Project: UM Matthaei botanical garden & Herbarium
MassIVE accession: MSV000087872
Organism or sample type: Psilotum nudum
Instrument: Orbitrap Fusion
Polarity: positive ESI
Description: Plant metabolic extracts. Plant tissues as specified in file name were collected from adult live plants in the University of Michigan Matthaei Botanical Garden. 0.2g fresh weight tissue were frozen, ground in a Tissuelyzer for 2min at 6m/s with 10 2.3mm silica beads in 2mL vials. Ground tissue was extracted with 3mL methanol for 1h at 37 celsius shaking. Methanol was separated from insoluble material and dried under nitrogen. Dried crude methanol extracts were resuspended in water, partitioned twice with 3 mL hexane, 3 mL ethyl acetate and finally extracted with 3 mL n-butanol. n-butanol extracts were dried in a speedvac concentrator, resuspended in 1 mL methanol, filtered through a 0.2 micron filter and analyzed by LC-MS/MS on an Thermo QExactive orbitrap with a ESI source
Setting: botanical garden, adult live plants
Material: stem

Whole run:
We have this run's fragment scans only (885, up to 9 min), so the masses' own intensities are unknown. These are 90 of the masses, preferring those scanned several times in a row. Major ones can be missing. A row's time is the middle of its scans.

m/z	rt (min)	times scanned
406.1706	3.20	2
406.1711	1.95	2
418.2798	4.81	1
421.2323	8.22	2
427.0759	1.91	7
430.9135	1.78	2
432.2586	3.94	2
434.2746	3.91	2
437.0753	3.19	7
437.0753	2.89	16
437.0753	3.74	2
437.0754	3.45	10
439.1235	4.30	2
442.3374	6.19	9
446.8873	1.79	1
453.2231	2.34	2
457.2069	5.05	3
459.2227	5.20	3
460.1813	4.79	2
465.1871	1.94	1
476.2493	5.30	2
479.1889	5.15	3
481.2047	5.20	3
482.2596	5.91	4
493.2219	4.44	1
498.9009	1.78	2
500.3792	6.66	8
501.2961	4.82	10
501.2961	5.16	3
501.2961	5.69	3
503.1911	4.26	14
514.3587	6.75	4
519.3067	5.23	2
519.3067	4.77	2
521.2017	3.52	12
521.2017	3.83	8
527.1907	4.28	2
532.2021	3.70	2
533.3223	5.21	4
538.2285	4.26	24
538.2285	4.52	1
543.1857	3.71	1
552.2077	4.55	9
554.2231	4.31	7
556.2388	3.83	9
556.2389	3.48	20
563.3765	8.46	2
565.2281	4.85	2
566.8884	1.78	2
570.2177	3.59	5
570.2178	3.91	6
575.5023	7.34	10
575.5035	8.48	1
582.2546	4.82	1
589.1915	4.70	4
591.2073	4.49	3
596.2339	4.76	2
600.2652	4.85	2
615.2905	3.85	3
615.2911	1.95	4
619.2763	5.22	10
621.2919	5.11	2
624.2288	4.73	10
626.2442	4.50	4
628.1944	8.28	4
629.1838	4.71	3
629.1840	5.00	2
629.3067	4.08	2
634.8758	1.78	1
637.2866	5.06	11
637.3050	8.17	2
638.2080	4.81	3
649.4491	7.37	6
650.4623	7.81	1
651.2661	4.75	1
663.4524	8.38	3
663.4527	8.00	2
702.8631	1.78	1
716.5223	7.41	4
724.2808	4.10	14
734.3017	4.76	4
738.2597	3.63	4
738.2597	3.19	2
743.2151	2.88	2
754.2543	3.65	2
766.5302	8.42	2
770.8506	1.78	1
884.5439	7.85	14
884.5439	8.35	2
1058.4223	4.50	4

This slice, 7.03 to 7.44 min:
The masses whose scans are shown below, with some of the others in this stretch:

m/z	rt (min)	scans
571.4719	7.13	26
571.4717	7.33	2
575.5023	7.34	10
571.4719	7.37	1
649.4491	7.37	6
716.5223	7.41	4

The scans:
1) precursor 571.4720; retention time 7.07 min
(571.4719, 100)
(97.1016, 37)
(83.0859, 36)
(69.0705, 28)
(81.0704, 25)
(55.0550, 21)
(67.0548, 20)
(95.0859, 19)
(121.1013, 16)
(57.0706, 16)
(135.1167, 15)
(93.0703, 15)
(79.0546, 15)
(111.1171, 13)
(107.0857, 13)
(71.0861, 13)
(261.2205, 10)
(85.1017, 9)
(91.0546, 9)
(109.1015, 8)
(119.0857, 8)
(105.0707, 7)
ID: Ion formula C37H63O4+; adduct and structure open.
Assigned peaks: m/z 55.0550 C4H7+; m/z 57.0706 C4H9+; m/z 67.0548 C5H7+; m/z 69.0705 C5H9+; m/z 71.0861 C5H11+; m/z 79.0546 C6H7+; m/z 81.0704 C6H9+; m/z 83.0859 C6H11+; m/z 85.1017 C6H13+; m/z 91.0546 C7H7+; m/z 93.0703 C7H9+; m/z 95.0859 C7H11+; m/z 97.1016 C7H13+; m/z 105.0707 C8H9+; m/z 107.0857 C8H11+; m/z 109.1015 C8H13+; m/z 111.1171 C8H15+; m/z 119.0857 C9H11+; m/z 121.1013 C9H13+; m/z 135.1167 C10H15+; m/z 261.2205 C18H29O+; m/z 571.4719 C37H63O4+ precursor

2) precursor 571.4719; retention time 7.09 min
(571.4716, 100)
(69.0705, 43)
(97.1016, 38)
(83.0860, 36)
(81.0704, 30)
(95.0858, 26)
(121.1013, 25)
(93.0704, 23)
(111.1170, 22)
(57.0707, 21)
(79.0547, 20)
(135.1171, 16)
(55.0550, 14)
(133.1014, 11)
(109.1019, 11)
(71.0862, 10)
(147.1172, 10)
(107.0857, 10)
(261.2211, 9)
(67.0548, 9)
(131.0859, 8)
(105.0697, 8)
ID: Ion formula C37H63O4+; adduct and structure open. Class: Glycerolipids.
Assigned peaks: m/z 55.0550 C4H7+; m/z 57.0707 C4H9+; m/z 67.0548 C5H7+; m/z 69.0705 C5H9+; m/z 71.0862 C5H11+; m/z 79.0547 C6H7+; m/z 81.0704 C6H9+; m/z 83.0860 C6H11+; m/z 93.0704 C7H9+; m/z 95.0858 C7H11+; m/z 97.1016 C7H13+; m/z 105.0697 C8H9+; m/z 107.0857 C8H11+; m/z 109.1019 C8H13+; m/z 111.1170 C8H15+; m/z 121.1013 C9H13+; m/z 131.0859 C10H11+; m/z 133.1014 C10H13+; m/z 135.1171 C10H15+; m/z 147.1172 C11H15+; m/z 261.2211 C18H29O+; m/z 571.4716 C37H63O4+ precursor

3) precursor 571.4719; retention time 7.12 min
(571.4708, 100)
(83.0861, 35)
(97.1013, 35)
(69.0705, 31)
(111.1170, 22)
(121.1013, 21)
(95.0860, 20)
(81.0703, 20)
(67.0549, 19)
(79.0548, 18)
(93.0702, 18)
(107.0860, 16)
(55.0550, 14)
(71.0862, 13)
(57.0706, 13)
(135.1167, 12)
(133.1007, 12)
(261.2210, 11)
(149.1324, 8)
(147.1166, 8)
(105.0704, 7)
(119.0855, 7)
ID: Ion formula C37H63O4+; adduct and structure open. Class: Glycerolipids.
Assigned peaks: m/z 55.0550 C4H7+; m/z 57.0706 C4H9+; m/z 67.0549 C5H7+; m/z 69.0705 C5H9+; m/z 71.0862 C5H11+; m/z 79.0548 C6H7+; m/z 81.0703 C6H9+; m/z 83.0861 C6H11+; m/z 93.0702 C7H9+; m/z 95.0860 C7H11+; m/z 97.1013 C7H13+; m/z 105.0704 C8H9+; m/z 107.0860 C8H11+; m/z 111.1170 C8H15+; m/z 119.0855 C9H11+; m/z 121.1013 C9H13+; m/z 133.1007 C10H13+; m/z 135.1167 C10H15+; m/z 147.1166 C11H15+; m/z 149.1324 C11H17+; m/z 261.2210 C18H29O+; m/z 571.4708 C37H63O4+ precursor

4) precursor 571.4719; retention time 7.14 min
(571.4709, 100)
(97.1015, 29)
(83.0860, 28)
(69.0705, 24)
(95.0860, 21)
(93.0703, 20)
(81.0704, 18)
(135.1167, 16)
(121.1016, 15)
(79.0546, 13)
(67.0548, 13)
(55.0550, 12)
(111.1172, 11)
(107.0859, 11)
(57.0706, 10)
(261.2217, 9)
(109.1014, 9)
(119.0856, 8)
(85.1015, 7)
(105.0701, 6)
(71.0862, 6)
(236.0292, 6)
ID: Ion formula C37H63O4+; adduct and structure open.
Assigned peaks: m/z 55.0550 C4H7+; m/z 57.0706 C4H9+; m/z 67.0548 C5H7+; m/z 69.0705 C5H9+; m/z 71.0862 C5H11+; m/z 79.0546 C6H7+; m/z 81.0704 C6H9+; m/z 83.0860 C6H11+; m/z 85.1015 C6H13+; m/z 93.0703 C7H9+; m/z 95.0860 C7H11+; m/z 97.1015 C7H13+; m/z 105.0701 C8H9+; m/z 107.0859 C8H11+; m/z 109.1014 C8H13+; m/z 111.1172 C8H15+; m/z 119.0856 C9H11+; m/z 121.1016 C9H13+; m/z 135.1167 C10H15+; m/z 261.2217 C18H29O+; m/z 571.4709 C37H63O4+ precursor

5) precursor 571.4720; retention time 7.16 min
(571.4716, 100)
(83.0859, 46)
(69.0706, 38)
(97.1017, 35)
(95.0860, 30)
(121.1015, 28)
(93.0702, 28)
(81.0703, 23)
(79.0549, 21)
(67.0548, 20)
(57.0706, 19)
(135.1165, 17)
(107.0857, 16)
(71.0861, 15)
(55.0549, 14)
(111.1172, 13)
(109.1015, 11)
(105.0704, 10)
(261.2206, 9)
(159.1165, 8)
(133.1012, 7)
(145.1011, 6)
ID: Ion formula C37H63O4+; adduct and structure open.
Assigned peaks: m/z 55.0549 C4H7+; m/z 57.0706 C4H9+; m/z 67.0548 C5H7+; m/z 69.0706 C5H9+; m/z 71.0861 C5H11+; m/z 79.0549 C6H7+; m/z 81.0703 C6H9+; m/z 83.0859 C6H11+; m/z 93.0702 C7H9+; m/z 95.0860 C7H11+; m/z 97.1017 C7H13+; m/z 105.0704 C8H9+; m/z 107.0857 C8H11+; m/z 109.1015 C8H13+; m/z 111.1172 C8H15+; m/z 121.1015 C9H13+; m/z 133.1012 C10H13+; m/z 135.1165 C10H15+; m/z 145.1011 C11H13+; m/z 159.1165 C12H15+; m/z 261.2206 C18H29O+; m/z 571.4716 C37H63O4+ precursor

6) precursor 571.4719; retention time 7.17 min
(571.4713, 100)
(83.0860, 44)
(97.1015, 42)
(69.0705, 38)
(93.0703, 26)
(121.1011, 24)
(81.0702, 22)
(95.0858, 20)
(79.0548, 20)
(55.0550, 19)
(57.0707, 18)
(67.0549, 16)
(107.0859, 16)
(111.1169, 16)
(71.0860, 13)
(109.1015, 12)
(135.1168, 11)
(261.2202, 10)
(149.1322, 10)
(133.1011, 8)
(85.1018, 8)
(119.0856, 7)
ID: Ion formula C37H63O4+; adduct and structure open.
Assigned peaks: m/z 55.0550 C4H7+; m/z 57.0707 C4H9+; m/z 67.0549 C5H7+; m/z 69.0705 C5H9+; m/z 71.0860 C5H11+; m/z 79.0548 C6H7+; m/z 81.0702 C6H9+; m/z 83.0860 C6H11+; m/z 85.1018 C6H13+; m/z 93.0703 C7H9+; m/z 95.0858 C7H11+; m/z 97.1015 C7H13+; m/z 107.0859 C8H11+; m/z 109.1015 C8H13+; m/z 111.1169 C8H15+; m/z 119.0856 C9H11+; m/z 121.1011 C9H13+; m/z 133.1011 C10H13+; m/z 135.1168 C10H15+; m/z 149.1322 C11H17+; m/z 261.2202 C18H29O+; m/z 571.4713 C37H63O4+ precursor

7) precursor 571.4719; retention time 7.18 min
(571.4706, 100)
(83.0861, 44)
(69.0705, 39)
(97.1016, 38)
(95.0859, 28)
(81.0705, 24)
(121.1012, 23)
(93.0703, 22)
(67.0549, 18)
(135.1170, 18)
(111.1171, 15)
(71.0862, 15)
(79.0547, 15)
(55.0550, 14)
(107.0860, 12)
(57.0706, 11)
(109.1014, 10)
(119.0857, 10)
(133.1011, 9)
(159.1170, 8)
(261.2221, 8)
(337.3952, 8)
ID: Ion formula C37H63O4+; adduct and structure open.
Assigned peaks: m/z 55.0550 C4H7+; m/z 57.0706 C4H9+; m/z 67.0549 C5H7+; m/z 69.0705 C5H9+; m/z 71.0862 C5H11+; m/z 79.0547 C6H7+; m/z 81.0705 C6H9+; m/z 83.0861 C6H11+; m/z 93.0703 C7H9+; m/z 95.0859 C7H11+; m/z 97.1016 C7H13+; m/z 107.0860 C8H11+; m/z 109.1014 C8H13+; m/z 111.1171 C8H15+; m/z 119.0857 C9H11+; m/z 121.1012 C9H13+; m/z 133.1011 C10H13+; m/z 135.1170 C10H15+; m/z 159.1170 C12H15+; m/z 261.2221 C18H29O+; m/z 571.4706 C37H63O4+ precursor

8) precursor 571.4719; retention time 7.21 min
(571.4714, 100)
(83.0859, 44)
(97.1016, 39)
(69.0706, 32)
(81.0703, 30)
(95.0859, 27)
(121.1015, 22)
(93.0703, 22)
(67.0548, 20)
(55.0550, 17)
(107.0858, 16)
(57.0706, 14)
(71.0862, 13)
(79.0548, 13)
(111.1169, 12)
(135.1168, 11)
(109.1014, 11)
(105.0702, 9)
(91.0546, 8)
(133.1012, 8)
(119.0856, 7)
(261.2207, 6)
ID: Ion formula C37H63O4+; adduct and structure open. Class: Glycerolipids.
Assigned peaks: m/z 55.0550 C4H7+; m/z 57.0706 C4H9+; m/z 67.0548 C5H7+; m/z 69.0706 C5H9+; m/z 71.0862 C5H11+; m/z 79.0548 C6H7+; m/z 81.0703 C6H9+; m/z 83.0859 C6H11+; m/z 91.0546 C7H7+; m/z 93.0703 C7H9+; m/z 95.0859 C7H11+; m/z 97.1016 C7H13+; m/z 105.0702 C8H9+; m/z 107.0858 C8H11+; m/z 109.1014 C8H13+; m/z 111.1169 C8H15+; m/z 119.0856 C9H11+; m/z 121.1015 C9H13+; m/z 133.1012 C10H13+; m/z 135.1168 C10H15+; m/z 261.2207 C18H29O+; m/z 571.4714 C37H63O4+ precursor

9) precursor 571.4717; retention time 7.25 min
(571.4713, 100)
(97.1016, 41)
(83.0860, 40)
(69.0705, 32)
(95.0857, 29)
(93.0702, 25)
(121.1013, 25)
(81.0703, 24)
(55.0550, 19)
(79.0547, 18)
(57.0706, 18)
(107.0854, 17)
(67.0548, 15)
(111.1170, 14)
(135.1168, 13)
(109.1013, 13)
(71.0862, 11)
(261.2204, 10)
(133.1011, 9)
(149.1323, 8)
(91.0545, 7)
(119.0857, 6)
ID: Ion formula C37H63O4+; adduct and structure open.
Assigned peaks: m/z 55.0550 C4H7+; m/z 57.0706 C4H9+; m/z 67.0548 C5H7+; m/z 69.0705 C5H9+; m/z 71.0862 C5H11+; m/z 79.0547 C6H7+; m/z 81.0703 C6H9+; m/z 83.0860 C6H11+; m/z 91.0545 C7H7+; m/z 93.0702 C7H9+; m/z 95.0857 C7H11+; m/z 97.1016 C7H13+; m/z 107.0854 C8H11+; m/z 109.1013 C8H13+; m/z 111.1170 C8H15+; m/z 119.0857 C9H11+; m/z 121.1013 C9H13+; m/z 133.1011 C10H13+; m/z 135.1168 C10H15+; m/z 149.1323 C11H17+; m/z 261.2204 C18H29O+; m/z 571.4713 C37H63O4+ precursor

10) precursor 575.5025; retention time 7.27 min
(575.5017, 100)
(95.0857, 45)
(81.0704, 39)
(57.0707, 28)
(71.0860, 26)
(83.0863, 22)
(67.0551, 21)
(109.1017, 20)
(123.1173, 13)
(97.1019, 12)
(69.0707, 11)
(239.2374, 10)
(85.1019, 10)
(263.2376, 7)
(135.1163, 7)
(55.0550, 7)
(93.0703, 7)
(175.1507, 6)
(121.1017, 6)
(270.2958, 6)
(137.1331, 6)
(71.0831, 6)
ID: Ion formula C37H67O4+; adduct and structure open.
Assigned peaks: m/z 55.0550 C4H7+; m/z 57.0707 C4H9+; m/z 67.0551 C5H7+; m/z 69.0707 C5H9+; m/z 71.0860 C5H11+; m/z 81.0704 C6H9+; m/z 83.0863 C6H11+; m/z 85.1019 C6H13+; m/z 93.0703 C7H9+; m/z 95.0857 C7H11+; m/z 97.1019 C7H13+; m/z 109.1017 C8H13+; m/z 121.1017 C9H13+; m/z 123.1173 C9H15+; m/z 135.1163 C10H15+; m/z 137.1331 C10H17+; m/z 239.2374 C16H31O+; m/z 263.2376 C18H31O+; m/z 575.5017 C37H67O4+ precursor

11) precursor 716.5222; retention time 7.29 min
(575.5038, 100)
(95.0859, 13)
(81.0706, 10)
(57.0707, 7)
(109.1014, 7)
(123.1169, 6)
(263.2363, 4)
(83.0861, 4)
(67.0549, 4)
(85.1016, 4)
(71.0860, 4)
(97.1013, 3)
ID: phosphatidylethanolamine; PE 34:2; C39H74NO8P; [M+H]+. Only the total of carbons and double bonds is known.
Assigned peaks: m/z 57.0707 C4H9+; m/z 67.0549 C5H7+; m/z 81.0706 C6H9+; m/z 83.0861 C6H11+; m/z 95.0859 C7H11+; m/z 109.1014 C8H13+; m/z 123.1169 C9H15+; m/z 263.2363 C18H31O+; m/z 575.5038 C37H67O4+ loss of C2H8NO4P

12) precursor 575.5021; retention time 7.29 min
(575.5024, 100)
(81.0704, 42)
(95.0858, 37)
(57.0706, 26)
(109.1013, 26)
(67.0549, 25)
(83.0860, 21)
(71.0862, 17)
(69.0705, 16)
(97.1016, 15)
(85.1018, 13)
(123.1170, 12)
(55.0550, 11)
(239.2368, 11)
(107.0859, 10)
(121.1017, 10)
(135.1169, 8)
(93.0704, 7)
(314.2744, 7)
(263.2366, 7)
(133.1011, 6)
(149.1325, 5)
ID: Ion formula C37H67O4+; adduct and structure open. Class: Glycerolipids.
Assigned peaks: m/z 55.0550 C4H7+; m/z 57.0706 C4H9+; m/z 67.0549 C5H7+; m/z 69.0705 C5H9+; m/z 71.0862 C5H11+; m/z 81.0704 C6H9+; m/z 83.0860 C6H11+; m/z 85.1018 C6H13+; m/z 93.0704 C7H9+; m/z 95.0858 C7H11+; m/z 97.1016 C7H13+; m/z 107.0859 C8H11+; m/z 109.1013 C8H13+; m/z 121.1017 C9H13+; m/z 123.1170 C9H15+; m/z 133.1011 C10H13+; m/z 135.1169 C10H15+; m/z 149.1325 C11H17+; m/z 239.2368 C16H31O+; m/z 263.2366 C18H31O+; m/z 575.5024 C37H67O4+ precursor

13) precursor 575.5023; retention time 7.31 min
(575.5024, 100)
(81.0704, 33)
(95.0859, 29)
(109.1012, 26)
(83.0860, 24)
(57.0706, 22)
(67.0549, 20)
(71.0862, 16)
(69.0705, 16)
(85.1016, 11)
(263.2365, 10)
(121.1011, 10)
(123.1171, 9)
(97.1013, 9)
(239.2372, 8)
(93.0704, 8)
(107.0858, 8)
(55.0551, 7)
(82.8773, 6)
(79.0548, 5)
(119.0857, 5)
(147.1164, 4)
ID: Ion formula C37H67O4+; adduct and structure open.
Assigned peaks: m/z 55.0551 C4H7+; m/z 57.0706 C4H9+; m/z 67.0549 C5H7+; m/z 69.0705 C5H9+; m/z 71.0862 C5H11+; m/z 79.0548 C6H7+; m/z 81.0704 C6H9+; m/z 83.0860 C6H11+; m/z 85.1016 C6H13+; m/z 93.0704 C7H9+; m/z 95.0859 C7H11+; m/z 97.1013 C7H13+; m/z 107.0858 C8H11+; m/z 109.1012 C8H13+; m/z 119.0857 C9H11+; m/z 121.1011 C9H13+; m/z 123.1171 C9H15+; m/z 147.1164 C11H15+; m/z 239.2372 C16H31O+; m/z 263.2365 C18H31O+; m/z 575.5024 C37H67O4+ precursor

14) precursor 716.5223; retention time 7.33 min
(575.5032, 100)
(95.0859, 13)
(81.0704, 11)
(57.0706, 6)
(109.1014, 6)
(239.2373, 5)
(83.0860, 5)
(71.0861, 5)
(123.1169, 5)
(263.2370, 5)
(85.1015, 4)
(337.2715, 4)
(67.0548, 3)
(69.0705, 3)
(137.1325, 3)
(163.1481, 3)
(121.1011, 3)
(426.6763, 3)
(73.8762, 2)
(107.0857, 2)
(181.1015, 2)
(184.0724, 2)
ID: [M+H]+ of PE 34:2, C39H74NO8P (rule-based lipid annotation). Sum composition; the individual chains are not resolved.
Assigned peaks: m/z 57.0706 C4H9+; m/z 71.0861 C5H11+; m/z 81.0704 C6H9+; m/z 83.0860 C6H11+; m/z 95.0859 C7H11+; m/z 109.1014 C8H13+; m/z 123.1169 C9H15+; m/z 239.2373 C16H31O+; m/z 263.2370 C18H31O+; m/z 575.5032 C37H67O4+ loss of C2H8NO4P

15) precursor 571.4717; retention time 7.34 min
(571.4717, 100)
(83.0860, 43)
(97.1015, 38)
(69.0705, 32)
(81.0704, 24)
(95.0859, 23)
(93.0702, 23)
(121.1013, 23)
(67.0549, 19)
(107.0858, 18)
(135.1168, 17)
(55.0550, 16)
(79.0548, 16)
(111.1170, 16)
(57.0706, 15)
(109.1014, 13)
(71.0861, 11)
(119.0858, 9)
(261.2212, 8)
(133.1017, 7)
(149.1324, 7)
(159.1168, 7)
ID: Ion formula C37H63O4+; adduct and structure open.
Assigned peaks: m/z 55.0550 C4H7+; m/z 57.0706 C4H9+; m/z 67.0549 C5H7+; m/z 69.0705 C5H9+; m/z 71.0861 C5H11+; m/z 79.0548 C6H7+; m/z 81.0704 C6H9+; m/z 83.0860 C6H11+; m/z 93.0702 C7H9+; m/z 95.0859 C7H11+; m/z 97.1015 C7H13+; m/z 107.0858 C8H11+; m/z 109.1014 C8H13+; m/z 111.1170 C8H15+; m/z 119.0858 C9H11+; m/z 121.1013 C9H13+; m/z 133.1017 C10H13+; m/z 135.1168 C10H15+; m/z 149.1324 C11H17+; m/z 159.1168 C12H15+; m/z 261.2212 C18H29O+; m/z 571.4717 C37H63O4+ precursor

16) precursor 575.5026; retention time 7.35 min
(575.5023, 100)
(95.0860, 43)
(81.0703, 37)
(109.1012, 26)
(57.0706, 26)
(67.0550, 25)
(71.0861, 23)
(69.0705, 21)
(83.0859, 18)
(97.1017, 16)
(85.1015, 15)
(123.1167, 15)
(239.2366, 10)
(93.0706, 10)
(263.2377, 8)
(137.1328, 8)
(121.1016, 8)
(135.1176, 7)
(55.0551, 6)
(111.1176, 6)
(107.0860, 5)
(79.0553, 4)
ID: Ion formula C37H67O4+; adduct and structure open.
Assigned peaks: m/z 55.0551 C4H7+; m/z 57.0706 C4H9+; m/z 67.0550 C5H7+; m/z 69.0705 C5H9+; m/z 71.0861 C5H11+; m/z 79.0553 C6H7+; m/z 81.0703 C6H9+; m/z 83.0859 C6H11+; m/z 85.1015 C6H13+; m/z 93.0706 C7H9+; m/z 95.0860 C7H11+; m/z 97.1017 C7H13+; m/z 107.0860 C8H11+; m/z 109.1012 C8H13+; m/z 111.1176 C8H15+; m/z 121.1016 C9H13+; m/z 123.1167 C9H15+; m/z 135.1176 C10H15+; m/z 137.1328 C10H17+; m/z 239.2366 C16H31O+; m/z 263.2377 C18H31O+; m/z 575.5023 C37H67O4+ precursor

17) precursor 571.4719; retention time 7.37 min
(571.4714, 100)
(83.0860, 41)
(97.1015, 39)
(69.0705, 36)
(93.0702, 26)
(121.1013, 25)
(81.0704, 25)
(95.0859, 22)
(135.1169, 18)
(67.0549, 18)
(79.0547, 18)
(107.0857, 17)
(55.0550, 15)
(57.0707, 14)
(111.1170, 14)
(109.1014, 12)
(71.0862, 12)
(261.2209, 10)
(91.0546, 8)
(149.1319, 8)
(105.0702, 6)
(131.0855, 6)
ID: Ion formula C37H63O4+; adduct and structure open.
Assigned peaks: m/z 55.0550 C4H7+; m/z 57.0707 C4H9+; m/z 67.0549 C5H7+; m/z 69.0705 C5H9+; m/z 71.0862 C5H11+; m/z 79.0547 C6H7+; m/z 81.0704 C6H9+; m/z 83.0860 C6H11+; m/z 91.0546 C7H7+; m/z 93.0702 C7H9+; m/z 95.0859 C7H11+; m/z 97.1015 C7H13+; m/z 105.0702 C8H9+; m/z 107.0857 C8H11+; m/z 109.1014 C8H13+; m/z 111.1170 C8H15+; m/z 121.1013 C9H13+; m/z 131.0855 C10H11+; m/z 135.1169 C10H15+; m/z 149.1319 C11H17+; m/z 261.2209 C18H29O+; m/z 571.4714 C37H63O4+ precursor

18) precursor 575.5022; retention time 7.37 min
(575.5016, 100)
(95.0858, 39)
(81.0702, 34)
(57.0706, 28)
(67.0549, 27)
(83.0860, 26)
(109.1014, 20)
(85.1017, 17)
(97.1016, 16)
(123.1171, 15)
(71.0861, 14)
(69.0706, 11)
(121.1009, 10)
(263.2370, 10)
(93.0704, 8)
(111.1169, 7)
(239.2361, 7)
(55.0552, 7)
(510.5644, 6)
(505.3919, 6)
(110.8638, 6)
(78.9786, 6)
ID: Ion formula C37H67O4+; adduct and structure open.
Assigned peaks: m/z 55.0552 C4H7+; m/z 57.0706 C4H9+; m/z 67.0549 C5H7+; m/z 69.0706 C5H9+; m/z 71.0861 C5H11+; m/z 81.0702 C6H9+; m/z 83.0860 C6H11+; m/z 85.1017 C6H13+; m/z 93.0704 C7H9+; m/z 95.0858 C7H11+; m/z 97.1016 C7H13+; m/z 109.1014 C8H13+; m/z 111.1169 C8H15+; m/z 121.1009 C9H13+; m/z 123.1171 C9H15+; m/z 239.2361 C16H31O+; m/z 263.2370 C18H31O+; m/z 575.5016 C37H67O4+ precursor

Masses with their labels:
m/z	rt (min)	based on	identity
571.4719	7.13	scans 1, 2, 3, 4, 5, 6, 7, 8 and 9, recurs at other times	C37H63O4+ (perhaps background, or a peak's tail)
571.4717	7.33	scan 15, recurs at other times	C37H63O4+ (perhaps background, or a peak's tail)
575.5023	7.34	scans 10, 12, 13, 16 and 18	C37H67O4+
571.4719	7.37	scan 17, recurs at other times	C37H63O4+ (perhaps background, or a peak's tail)
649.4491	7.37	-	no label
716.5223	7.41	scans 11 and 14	PE 34:2, C39H74NO8P [M+H]+